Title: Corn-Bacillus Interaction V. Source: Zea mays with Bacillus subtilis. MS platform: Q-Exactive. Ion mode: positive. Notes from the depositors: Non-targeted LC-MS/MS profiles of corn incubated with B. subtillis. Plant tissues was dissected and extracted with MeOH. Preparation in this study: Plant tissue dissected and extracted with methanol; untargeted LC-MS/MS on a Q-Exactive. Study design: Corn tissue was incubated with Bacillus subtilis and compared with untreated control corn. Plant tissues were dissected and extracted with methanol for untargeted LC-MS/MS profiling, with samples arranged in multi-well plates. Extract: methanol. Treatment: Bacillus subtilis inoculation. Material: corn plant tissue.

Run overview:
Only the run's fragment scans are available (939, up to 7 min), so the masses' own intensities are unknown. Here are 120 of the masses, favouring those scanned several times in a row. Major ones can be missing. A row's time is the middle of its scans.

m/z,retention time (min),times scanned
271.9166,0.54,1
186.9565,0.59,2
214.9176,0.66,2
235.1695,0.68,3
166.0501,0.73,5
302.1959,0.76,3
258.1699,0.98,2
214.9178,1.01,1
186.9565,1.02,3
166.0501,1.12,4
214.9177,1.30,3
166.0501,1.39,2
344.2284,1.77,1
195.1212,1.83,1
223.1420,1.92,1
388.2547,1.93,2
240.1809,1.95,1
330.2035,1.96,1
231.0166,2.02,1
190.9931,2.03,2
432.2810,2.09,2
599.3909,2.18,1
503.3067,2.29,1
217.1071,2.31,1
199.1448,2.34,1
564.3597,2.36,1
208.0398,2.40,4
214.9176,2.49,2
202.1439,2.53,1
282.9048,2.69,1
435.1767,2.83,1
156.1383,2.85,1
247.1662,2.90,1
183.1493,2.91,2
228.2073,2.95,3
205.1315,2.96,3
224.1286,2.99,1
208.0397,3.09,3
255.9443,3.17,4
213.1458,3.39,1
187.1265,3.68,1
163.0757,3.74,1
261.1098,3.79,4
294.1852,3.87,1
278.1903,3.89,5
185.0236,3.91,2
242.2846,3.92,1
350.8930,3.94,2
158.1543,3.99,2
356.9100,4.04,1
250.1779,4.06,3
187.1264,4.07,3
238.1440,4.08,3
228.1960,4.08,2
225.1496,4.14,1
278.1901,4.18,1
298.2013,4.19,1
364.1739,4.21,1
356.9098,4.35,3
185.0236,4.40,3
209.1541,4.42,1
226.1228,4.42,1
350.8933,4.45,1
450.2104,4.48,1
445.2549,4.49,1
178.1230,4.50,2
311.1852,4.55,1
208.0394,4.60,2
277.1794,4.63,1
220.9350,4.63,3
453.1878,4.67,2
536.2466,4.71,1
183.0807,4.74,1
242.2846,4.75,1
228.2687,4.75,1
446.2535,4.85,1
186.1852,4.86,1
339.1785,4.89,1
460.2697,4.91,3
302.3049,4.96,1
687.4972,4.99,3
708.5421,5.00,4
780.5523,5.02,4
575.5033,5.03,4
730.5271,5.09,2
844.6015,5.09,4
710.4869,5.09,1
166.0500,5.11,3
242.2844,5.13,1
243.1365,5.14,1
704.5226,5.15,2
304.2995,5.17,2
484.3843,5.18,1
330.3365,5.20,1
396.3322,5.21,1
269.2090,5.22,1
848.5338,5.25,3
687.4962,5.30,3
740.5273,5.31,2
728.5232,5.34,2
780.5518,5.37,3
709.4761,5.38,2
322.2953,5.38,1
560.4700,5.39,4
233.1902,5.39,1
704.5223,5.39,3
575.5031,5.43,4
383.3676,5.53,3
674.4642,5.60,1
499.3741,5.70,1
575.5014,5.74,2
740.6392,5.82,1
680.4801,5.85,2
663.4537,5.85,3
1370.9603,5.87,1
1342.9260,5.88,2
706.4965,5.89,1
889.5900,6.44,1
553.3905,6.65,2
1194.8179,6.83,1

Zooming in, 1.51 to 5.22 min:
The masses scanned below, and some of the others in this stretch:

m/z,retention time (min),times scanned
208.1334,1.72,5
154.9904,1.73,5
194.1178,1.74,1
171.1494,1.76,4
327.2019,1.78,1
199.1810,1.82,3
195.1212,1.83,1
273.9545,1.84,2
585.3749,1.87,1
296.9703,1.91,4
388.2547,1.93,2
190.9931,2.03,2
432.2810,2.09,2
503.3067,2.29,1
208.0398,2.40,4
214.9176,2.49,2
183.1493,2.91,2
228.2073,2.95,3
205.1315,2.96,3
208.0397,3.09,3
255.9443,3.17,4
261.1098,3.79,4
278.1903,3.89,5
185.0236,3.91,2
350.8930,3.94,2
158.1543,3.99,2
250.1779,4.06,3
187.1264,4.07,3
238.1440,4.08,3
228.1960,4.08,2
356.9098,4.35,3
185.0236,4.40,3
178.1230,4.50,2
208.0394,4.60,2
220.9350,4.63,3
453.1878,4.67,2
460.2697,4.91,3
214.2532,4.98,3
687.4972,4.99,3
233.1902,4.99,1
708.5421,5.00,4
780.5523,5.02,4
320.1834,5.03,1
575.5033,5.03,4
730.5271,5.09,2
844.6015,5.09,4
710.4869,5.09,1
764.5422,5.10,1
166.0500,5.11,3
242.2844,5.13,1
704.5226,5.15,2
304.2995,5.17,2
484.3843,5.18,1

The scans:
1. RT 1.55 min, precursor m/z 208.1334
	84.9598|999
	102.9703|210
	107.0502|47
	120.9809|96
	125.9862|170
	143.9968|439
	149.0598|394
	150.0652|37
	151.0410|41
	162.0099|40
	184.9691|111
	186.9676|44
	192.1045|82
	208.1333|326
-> Best ion formula, uncertain: C12H18NO2+. Some main peaks are unassigned, so the spectrum may be mixed.

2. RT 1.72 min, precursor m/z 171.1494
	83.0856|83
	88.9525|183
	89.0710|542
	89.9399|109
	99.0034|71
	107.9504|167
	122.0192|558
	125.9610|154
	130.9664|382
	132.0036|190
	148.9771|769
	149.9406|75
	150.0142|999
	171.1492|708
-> Best ion formula, uncertain: C9H19N2O+. This spectrum alone may not be enough to confirm it. Some main peaks are unassigned, so the spectrum may be mixed.

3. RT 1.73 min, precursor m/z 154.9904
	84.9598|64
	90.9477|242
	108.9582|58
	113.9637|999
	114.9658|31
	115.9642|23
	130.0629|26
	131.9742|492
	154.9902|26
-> Likely inorganic or metal-containing ion.

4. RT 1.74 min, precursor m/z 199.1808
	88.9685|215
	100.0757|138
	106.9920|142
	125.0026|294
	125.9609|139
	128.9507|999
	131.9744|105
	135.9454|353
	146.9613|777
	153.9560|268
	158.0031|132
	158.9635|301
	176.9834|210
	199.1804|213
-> Best ion formula, uncertain: C11H23N2O+. This spectrum alone may not be enough to confirm it. Some main peaks are unassigned, so the spectrum may be mixed.

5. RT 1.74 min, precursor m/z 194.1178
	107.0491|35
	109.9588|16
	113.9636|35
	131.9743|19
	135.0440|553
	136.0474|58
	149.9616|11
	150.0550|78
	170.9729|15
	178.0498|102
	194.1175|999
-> Likely formula C11H15NO2 ([M+H]+, ion C11H16NO2+).
Peak formulas, by exact mass:
194.1175 C11H16NO2+ precursor
150.0550 C8H8NO2+ loss of C3H8
135.0440 C8H7O2+ loss of C3H9N
107.0491 C7H7O+ loss of C4H9NO

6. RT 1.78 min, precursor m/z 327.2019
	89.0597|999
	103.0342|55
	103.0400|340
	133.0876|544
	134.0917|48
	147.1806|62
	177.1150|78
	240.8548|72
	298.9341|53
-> C14H30O8, seen as [M+H]+; assigned to heptaethylene glycol, OCCOCCOCCOCCOCCOCCOCCO. Likely class: Organooxygen compounds. This scan alone may not settle the call.
Peak formulas, by exact mass:
89.0597 C4H9O2+ (*CCOCCO)
Ranked candidates for C14H30O8 [M+H]+:
heptaethylene glycol, OCCOCCOCCOCCOCCOCCOCCO 0.92
something else 0.08

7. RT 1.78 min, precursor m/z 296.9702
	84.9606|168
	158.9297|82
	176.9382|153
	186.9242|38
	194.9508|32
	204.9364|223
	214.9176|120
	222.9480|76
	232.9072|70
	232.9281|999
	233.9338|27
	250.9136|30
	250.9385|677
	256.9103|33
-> Likely inorganic or metal-containing ion.

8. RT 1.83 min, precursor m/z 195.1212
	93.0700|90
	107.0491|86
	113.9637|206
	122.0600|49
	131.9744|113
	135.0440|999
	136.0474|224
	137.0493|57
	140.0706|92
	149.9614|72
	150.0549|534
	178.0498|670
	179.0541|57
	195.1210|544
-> Composition C11H16NO2+; not identified further. What was isolated is the M+1 isotope of that ion.

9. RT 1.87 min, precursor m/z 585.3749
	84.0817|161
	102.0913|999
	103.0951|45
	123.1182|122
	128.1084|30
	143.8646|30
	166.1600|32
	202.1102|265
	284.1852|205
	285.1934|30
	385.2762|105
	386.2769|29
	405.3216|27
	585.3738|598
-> Best ion formula, uncertain: C30H53N2O9+.
Peak formulas, by exact mass:
585.3738 C30H53N2O9+ precursor
284.1852 C15H26NO4+
202.1102 C12H14N2O+•
102.0913 C5H12NO+
84.0817 C5H10N+
Ranked candidates for C30H52N2O9 [M+H]+:
CC1(C)CC(OC(=O)CCC(=O)OC2CC(C)(C)N(CCOC(=O)CCC(=O)O)C(C)(C)C2)CC(C)(C)N1CCO (in silico) 0.10
something else 0.90

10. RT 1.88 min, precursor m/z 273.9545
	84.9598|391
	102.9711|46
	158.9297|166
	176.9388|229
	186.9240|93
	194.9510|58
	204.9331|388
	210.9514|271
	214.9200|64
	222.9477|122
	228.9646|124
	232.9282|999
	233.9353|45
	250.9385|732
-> Likely inorganic or metal-containing ion.

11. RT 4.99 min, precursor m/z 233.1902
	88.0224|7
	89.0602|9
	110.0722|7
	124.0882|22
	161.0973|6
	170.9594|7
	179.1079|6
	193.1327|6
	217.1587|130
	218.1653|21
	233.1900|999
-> Best ion formula, uncertain: C16H25O+.
Peak formulas, by exact mass:
233.1900 C16H25O+ precursor
218.1653 C15H22O+•
217.1587 C15H21O+ loss of CH4
Ranked candidates for C16H24O [M+H]+:
1-(3,5-ditert-butylphenyl)ethanone, CC(=O)c1cc(C(C)(C)C)cc(C(C)(C)C)c1 0.17
something else 0.83

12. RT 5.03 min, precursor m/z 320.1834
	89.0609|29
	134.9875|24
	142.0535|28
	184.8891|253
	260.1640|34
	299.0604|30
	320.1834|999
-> Best ion formula, uncertain: C16H27NNaO4+. This scan alone may not settle the call.

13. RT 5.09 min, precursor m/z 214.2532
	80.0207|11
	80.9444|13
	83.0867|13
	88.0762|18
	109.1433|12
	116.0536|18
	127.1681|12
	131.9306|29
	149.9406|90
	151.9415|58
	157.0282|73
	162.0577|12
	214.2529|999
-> Composition C14H32N+; not identified further. This scan alone may not settle the call.

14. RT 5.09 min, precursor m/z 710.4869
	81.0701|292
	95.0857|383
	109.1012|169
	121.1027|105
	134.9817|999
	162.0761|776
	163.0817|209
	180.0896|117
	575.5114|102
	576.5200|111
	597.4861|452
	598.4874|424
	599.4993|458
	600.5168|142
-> Unassigned.

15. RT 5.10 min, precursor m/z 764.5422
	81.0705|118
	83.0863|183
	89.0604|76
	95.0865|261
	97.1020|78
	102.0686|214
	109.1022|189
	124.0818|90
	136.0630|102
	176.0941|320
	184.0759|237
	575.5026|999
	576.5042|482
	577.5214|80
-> Best ion formula, uncertain: C40H79NO10P+.
Peak formulas, by exact mass:
577.5214 C37H69O4+
575.5026 C37H67O4+
184.0759 C12H10NO+
97.1020 C7H13+
95.0865 C7H11+
83.0863 C6H11+
81.0705 C6H9+

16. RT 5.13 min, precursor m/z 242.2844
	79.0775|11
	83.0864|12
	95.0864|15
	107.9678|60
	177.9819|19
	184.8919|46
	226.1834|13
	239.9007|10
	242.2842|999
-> Best ion formula, uncertain: C16H36N+. This scan alone may not settle the call.

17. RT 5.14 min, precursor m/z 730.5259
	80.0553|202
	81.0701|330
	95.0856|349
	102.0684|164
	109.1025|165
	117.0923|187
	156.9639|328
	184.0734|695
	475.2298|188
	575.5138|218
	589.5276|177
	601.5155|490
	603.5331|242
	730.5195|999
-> Not annotated.

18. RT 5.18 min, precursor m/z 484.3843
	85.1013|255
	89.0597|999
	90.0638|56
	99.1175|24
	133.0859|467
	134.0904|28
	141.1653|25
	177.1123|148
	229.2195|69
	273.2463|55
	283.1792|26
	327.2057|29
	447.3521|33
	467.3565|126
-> [M+NH4]+ of C24H50O8; a weak lead is CCCCCCCCCCOCCOCCOCCOCCOCCOCCOCCO or something close to it.
Peak formulas, by exact mass:
467.3565 C24H51O8+ loss of NH3
177.1123 C8H17O4+
133.0859 C6H13O3+
89.0597 C4H9O2+
85.1013 C6H13+

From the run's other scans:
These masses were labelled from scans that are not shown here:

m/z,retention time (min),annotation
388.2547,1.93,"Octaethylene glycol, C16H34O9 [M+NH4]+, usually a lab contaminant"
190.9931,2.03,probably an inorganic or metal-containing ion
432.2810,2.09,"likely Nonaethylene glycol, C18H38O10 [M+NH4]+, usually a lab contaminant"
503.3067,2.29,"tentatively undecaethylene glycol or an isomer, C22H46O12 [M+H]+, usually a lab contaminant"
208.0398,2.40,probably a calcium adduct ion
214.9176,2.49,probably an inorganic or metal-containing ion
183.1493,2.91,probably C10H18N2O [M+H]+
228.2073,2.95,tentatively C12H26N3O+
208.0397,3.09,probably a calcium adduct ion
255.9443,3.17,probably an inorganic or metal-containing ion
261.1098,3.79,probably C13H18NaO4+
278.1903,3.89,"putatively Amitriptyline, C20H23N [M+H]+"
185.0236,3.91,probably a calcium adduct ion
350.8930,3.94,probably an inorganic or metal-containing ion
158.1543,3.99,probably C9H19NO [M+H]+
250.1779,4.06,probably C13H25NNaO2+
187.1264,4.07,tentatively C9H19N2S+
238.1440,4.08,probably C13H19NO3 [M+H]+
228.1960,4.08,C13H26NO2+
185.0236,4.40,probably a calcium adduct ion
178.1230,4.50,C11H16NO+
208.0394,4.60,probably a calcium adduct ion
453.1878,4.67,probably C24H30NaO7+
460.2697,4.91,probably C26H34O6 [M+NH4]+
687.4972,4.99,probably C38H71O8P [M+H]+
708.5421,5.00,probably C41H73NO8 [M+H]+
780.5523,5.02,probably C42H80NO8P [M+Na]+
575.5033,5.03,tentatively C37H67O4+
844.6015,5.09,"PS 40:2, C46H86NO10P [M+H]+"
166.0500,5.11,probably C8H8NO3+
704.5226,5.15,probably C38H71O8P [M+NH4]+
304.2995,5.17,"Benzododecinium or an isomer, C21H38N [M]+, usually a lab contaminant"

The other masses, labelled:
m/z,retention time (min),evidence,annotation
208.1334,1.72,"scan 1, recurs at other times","tentatively C12H18NO2+ (the spectrum may be mixed) (perhaps background, or a peak's tail)"
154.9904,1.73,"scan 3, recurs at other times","probably an inorganic or metal-containing ion (perhaps background, or a peak's tail)"
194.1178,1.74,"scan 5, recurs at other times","probably C11H15NO2 [M+H]+ (perhaps background, or a peak's tail)"
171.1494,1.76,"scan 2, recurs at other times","tentatively C9H19N2O+ (the spectrum may be mixed) (perhaps background, or a peak's tail)"
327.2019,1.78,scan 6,"likely heptaethylene glycol, C14H30O8 [M+H]+, usually a lab contaminant"
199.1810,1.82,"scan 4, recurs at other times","tentatively C11H23N2O+ (the spectrum may be mixed) (perhaps background, or a peak's tail)"
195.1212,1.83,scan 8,perhaps an isotope peak of C11H16NO2+
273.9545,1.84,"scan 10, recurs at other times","probably an inorganic or metal-containing ion (perhaps background, or a peak's tail)"
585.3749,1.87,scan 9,tentatively C30H53N2O9+
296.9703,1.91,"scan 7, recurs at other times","probably an inorganic or metal-containing ion (perhaps background, or a peak's tail)"
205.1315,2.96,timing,probably [M+Na]+ of the molecule that gives 183.1493 (C10H18N2O)
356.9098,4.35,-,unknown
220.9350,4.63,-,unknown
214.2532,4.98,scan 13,probably C14H32N+
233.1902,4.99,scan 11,tentatively C16H25O+
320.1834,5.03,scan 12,tentatively C16H27NNaO4+
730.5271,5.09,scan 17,unknown
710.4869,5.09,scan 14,unknown
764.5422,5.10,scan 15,tentatively C40H79NO10P+
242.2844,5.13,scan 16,tentatively C16H36N+
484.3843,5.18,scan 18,"tentatively CCCCCCCCCCOCCOCCOCCOCCOCCOCCOCCO or an isomer, C24H50O8 [M+NH4]+, usually a lab contaminant"

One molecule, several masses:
- At 2.91 min, 2 masses probably come from one molecule, C10H18N2O: 183.1493 [M+H]+ and 205.1315 [M+Na]+.